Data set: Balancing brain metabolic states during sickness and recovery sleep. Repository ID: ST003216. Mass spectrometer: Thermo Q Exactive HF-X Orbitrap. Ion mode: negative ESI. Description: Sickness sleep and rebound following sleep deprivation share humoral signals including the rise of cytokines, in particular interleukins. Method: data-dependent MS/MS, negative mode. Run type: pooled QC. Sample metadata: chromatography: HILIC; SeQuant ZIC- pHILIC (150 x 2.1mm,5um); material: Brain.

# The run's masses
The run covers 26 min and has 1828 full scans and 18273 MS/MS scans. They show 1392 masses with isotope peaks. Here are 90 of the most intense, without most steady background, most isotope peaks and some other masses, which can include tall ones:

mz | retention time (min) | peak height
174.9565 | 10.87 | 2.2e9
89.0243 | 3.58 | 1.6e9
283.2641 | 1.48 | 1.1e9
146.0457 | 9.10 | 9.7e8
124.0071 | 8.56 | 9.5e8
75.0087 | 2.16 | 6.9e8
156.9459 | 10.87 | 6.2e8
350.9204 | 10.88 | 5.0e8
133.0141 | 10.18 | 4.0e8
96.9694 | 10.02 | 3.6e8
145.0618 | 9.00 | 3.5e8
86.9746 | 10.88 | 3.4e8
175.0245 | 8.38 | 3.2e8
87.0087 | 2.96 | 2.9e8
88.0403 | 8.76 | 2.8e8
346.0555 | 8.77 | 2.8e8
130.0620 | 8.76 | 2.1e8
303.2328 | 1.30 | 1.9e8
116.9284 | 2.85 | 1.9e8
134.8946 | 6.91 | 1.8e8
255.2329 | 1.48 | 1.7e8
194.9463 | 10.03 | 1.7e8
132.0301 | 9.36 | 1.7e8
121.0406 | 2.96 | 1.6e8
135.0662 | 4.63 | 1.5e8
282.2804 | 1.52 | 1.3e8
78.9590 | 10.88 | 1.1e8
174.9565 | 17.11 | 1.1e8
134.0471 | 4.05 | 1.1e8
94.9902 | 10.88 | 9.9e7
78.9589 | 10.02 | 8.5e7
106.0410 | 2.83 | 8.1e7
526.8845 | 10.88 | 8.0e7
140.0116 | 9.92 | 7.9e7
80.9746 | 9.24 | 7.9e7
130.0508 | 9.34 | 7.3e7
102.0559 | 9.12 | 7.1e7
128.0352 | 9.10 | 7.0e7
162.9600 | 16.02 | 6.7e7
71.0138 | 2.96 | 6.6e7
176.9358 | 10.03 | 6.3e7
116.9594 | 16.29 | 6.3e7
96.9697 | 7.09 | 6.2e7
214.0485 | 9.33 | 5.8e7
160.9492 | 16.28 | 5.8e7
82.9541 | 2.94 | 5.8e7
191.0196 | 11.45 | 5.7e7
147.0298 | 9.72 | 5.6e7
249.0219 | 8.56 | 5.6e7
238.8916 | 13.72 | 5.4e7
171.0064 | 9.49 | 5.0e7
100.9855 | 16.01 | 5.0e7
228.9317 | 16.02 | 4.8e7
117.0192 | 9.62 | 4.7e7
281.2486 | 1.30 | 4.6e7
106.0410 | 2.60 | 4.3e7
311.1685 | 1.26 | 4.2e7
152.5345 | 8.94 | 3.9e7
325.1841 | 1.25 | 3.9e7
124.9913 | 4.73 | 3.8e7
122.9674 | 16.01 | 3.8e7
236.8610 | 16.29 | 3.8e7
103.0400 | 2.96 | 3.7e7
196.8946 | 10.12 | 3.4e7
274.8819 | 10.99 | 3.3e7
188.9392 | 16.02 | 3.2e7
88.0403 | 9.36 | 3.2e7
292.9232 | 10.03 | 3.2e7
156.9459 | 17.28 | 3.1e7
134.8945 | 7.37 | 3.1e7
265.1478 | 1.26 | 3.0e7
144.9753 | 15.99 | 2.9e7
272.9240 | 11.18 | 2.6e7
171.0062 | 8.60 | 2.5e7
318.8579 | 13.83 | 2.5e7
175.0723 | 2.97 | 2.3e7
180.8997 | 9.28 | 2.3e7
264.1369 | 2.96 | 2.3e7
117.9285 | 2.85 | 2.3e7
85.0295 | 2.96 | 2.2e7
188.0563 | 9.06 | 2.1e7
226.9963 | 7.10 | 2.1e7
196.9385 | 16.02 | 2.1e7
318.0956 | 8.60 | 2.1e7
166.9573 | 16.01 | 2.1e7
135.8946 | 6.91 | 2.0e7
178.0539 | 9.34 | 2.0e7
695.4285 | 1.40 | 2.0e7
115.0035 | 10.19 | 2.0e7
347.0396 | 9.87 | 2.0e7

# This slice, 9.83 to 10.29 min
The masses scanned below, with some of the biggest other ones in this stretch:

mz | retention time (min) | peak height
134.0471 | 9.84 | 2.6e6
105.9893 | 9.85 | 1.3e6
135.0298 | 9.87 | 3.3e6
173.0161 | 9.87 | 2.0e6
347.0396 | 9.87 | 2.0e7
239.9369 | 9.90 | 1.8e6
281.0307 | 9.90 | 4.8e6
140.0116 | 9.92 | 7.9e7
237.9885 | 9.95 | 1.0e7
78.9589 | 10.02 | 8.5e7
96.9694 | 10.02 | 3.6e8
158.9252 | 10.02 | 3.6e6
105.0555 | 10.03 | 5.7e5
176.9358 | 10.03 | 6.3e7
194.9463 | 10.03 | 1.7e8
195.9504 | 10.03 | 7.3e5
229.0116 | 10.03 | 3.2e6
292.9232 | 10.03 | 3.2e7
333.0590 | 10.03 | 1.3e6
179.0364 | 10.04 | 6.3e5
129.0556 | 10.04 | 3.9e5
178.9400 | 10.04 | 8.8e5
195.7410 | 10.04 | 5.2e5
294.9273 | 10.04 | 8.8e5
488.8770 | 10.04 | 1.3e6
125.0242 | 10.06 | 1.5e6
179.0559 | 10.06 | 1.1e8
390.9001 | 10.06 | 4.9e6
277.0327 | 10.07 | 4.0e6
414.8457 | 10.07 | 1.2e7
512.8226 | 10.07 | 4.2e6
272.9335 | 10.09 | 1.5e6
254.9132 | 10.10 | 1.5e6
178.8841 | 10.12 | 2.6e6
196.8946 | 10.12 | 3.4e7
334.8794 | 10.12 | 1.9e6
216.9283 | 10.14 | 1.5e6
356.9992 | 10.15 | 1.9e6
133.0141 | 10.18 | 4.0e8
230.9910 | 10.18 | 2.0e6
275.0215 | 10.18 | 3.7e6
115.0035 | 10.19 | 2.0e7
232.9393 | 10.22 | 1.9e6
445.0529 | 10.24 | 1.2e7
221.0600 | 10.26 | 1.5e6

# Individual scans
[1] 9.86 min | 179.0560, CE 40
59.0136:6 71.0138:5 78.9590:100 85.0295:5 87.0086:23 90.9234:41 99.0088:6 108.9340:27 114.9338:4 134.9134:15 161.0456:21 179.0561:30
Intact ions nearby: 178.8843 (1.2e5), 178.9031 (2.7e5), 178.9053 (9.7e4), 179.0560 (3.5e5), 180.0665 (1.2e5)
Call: The ion is C6H11O6-. Much of the strong signal is not assigned to this ion. The spectrum may be mixed.

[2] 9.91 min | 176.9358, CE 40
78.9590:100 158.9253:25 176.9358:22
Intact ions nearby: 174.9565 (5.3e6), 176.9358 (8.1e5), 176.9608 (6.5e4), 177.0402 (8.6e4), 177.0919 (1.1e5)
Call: Reads as inorganic or metal-containing ion. Estimated probability 0.80.

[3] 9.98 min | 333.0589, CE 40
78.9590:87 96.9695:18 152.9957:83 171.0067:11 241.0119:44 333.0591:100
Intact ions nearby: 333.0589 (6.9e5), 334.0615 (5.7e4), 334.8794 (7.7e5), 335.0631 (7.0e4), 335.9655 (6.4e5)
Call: Ion C9H18O11P-, likely [M-H]- of C9H19O11P; structure open. Estimated probability 0.99. Likely class: Glycerophospholipids.
Annotated peaks:
- 333.0591 C9H18O11P- precursor
- 241.0119 C6H10O8P- loss of C3H8O3
- 171.0067 C3H8O6P-
- 152.9957 C3H6O5P-
- 96.9695 H2O4P-
- 78.9590 O3P-
Structure candidates for C9H19O11P [M-H]-, most likely first:
- Glycerylphosphoinositol, O=P(O)(OCC(O)CO)OC1C(O)C(O)C(O)C(O)C1O, p=0.49
- O=P(O)(OCC(O)CO)OC1OC(CO)C(O)C(O)C1O, p=0.07
- O=P(O)(OC(CO)CO)OC1C(O)C(O)C(O)C(O)C1O (in silico), p=0.03
- none of these, p=0.41

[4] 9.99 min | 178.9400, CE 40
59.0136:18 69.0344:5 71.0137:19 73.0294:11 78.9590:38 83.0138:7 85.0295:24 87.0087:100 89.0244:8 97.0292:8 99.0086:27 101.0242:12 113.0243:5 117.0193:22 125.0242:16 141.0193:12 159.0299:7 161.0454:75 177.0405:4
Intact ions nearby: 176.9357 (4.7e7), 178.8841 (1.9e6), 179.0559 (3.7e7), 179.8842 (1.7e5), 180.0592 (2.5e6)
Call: No annotation. The spectrum may be mixed.

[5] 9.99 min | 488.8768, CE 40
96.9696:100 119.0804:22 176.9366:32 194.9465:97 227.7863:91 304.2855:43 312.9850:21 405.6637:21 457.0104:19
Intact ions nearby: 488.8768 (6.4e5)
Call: Reads as inorganic or metal-containing ion. Estimated probability 0.65.

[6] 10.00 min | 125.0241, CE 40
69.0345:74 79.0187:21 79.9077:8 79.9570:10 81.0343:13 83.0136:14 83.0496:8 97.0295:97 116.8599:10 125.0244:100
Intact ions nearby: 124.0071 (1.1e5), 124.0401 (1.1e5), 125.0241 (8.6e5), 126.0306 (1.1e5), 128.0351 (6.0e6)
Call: Level 2: 1,2,4-benzenetriol | C6H6O3 | [M-H]- | c1cc(O)c(O)cc1O The spectrum does not separate it from Pyrogallol (Oc1cccc(O)c1O). Compound class: Benzenoids > Phenols.
Annotated peaks:
- 125.0244 C6H5O3- precursor
- 97.0295 C5H5O2- loss of CO
- 83.0136 C4H3O2- loss of C2H2O
- 81.0343 C5H5O- loss of CO2
- 79.0187 C5H3O- loss of CH2O2
- 69.0345 C4H5O- loss of C2O2

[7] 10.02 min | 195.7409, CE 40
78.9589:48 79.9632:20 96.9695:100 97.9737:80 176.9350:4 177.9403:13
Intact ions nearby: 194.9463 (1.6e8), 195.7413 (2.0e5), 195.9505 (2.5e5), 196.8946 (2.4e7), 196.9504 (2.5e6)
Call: Reads as inorganic or metal-containing ion. Estimated probability 0.80. The spectrum may be mixed.

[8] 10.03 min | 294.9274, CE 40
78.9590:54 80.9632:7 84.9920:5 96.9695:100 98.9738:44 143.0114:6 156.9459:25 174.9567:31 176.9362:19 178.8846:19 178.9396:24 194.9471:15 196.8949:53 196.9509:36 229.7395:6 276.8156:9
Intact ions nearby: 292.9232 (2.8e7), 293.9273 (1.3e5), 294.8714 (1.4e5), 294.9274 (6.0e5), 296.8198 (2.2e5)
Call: Reads as inorganic or metal-containing ion. Estimated probability 0.80.

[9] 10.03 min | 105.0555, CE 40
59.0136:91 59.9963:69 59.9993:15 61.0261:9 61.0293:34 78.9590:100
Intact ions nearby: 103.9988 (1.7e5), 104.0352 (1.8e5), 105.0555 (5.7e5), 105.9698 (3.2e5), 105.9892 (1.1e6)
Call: Ion formula probably C4H9O3-. Another ion of the same compound would help confirm this. Much of the strong signal is not assigned to this ion.

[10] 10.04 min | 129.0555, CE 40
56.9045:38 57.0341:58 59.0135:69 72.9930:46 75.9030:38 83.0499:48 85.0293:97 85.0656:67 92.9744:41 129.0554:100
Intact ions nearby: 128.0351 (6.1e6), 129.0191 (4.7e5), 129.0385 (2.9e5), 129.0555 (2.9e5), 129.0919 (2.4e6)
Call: The ion is C6H9O3-. Estimated probability 1.00.
Annotated peaks:
- 129.0554 C6H9O3- precursor
- 85.0656 C5H9O- loss of CO2
- 85.0293 C4H5O2- loss of C2H4O
- 83.0499 C5H7O- loss of CH2O2
- 72.9930 C2HO3- loss of C4H8
- 59.0135 C2H3O2- loss of C4H6O
- 57.0341 C3H5O- loss of C3H4O2

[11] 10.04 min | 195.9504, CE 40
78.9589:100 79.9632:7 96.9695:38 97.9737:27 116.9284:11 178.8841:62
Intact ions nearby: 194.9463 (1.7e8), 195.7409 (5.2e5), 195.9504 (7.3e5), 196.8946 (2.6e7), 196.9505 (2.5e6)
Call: Reads as inorganic or metal-containing ion. Estimated probability 0.80.

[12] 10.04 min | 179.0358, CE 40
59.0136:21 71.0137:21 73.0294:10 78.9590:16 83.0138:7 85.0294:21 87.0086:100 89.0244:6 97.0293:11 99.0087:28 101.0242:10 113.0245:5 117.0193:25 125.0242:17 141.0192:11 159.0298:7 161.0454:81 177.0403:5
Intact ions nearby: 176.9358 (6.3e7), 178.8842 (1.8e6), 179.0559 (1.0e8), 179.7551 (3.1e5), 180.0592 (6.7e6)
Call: Unknown. The spectrum may be mixed.

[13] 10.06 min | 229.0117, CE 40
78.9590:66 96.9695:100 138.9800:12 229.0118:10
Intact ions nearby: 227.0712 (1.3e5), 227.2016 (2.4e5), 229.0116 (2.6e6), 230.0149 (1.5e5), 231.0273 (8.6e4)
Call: The ion is C5H10O8P-. Estimated probability 1.00.
Annotated peaks:
- 229.0118 C5H10O8P- precursor
- 138.9800 C2H4O5P- loss of C3H6O3
- 96.9695 H2O4P-
- 78.9590 O3P-

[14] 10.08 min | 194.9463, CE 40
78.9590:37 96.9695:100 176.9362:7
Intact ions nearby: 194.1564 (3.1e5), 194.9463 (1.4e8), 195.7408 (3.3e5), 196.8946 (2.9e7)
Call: Reads as inorganic or metal-containing ion. Estimated probability 0.80.

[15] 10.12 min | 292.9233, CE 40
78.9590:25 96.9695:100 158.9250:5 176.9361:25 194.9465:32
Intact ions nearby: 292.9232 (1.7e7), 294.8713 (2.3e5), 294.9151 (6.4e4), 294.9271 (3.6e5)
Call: Reads as inorganic or metal-containing ion. Estimated probability 0.80.

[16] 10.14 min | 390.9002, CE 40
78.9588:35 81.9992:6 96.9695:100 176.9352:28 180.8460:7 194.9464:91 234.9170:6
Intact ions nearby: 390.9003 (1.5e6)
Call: Reads as inorganic or metal-containing ion. Estimated probability 0.80.

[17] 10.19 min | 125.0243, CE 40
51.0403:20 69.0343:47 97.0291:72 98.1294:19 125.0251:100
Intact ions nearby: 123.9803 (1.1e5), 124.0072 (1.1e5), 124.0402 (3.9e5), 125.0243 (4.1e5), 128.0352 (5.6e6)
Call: The ion is C6H5O3-. Estimated probability 1.00.
Annotated peaks:
- 125.0251 C6H5O3- precursor
- 97.0291 C5H5O2- loss of CO
- 69.0343 C4H5O- loss of C2O2

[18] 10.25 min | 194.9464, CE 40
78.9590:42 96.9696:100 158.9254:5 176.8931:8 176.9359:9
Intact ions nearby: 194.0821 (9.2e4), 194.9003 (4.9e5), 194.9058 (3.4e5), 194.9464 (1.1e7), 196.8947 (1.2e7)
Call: Reads as inorganic or metal-containing ion. Estimated probability 0.80.

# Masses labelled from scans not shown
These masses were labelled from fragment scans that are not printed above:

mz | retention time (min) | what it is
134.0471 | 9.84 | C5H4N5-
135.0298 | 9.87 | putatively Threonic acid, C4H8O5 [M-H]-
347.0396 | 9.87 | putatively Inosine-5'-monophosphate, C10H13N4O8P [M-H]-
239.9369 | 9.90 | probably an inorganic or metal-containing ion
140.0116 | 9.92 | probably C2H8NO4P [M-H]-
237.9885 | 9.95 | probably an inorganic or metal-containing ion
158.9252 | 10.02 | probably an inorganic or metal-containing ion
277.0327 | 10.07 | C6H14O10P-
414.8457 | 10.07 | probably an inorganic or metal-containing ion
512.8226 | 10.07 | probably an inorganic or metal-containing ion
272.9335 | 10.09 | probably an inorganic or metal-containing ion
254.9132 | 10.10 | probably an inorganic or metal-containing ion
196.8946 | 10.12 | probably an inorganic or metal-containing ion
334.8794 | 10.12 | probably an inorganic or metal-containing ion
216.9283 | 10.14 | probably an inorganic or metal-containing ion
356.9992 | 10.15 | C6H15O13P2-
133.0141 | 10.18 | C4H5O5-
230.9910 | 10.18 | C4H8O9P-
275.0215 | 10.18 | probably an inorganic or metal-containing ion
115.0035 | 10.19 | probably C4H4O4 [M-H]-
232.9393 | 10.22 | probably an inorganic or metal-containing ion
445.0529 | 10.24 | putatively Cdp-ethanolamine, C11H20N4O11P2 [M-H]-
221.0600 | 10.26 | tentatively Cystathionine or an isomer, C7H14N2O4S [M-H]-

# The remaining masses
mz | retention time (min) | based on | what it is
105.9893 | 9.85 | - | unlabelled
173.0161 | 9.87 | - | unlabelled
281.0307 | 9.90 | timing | probably [2M-H]- of the molecule that gives 140.0116 (C2H8NO4P)
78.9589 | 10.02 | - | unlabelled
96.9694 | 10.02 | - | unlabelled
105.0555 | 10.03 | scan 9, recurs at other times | tentatively C4H9O3- (the spectrum may be mixed) (perhaps background, or a peak's tail)
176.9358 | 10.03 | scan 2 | probably an inorganic or metal-containing ion
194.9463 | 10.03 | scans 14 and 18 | probably an inorganic or metal-containing ion
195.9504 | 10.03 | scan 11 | probably an inorganic or metal-containing ion
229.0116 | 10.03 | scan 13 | C5H10O8P-
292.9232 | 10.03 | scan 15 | probably an inorganic or metal-containing ion
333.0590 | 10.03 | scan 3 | probably C9H19O11P [M-H]-
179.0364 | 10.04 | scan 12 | unlabelled
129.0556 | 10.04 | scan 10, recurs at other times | C6H9O3- (perhaps background, or a peak's tail)
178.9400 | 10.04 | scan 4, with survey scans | probably an isotope peak of 176.9358
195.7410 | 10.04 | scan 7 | probably an inorganic or metal-containing ion
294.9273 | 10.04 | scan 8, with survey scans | probably an isotope peak of 292.9232
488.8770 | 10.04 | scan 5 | probably an inorganic or metal-containing ion
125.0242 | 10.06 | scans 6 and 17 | putatively 1,2,4-benzenetriol or an isomer, C6H6O3 [M-H]-
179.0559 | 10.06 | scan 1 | probably C6H11O6- (the spectrum may be mixed)
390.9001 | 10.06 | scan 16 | probably an inorganic or metal-containing ion
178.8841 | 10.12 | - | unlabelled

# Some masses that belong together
- At 9.92 min, 2 masses probably come from one molecule, C2H8NO4P: 140.0116 [M-H]- and 281.0307 [2M-H]-.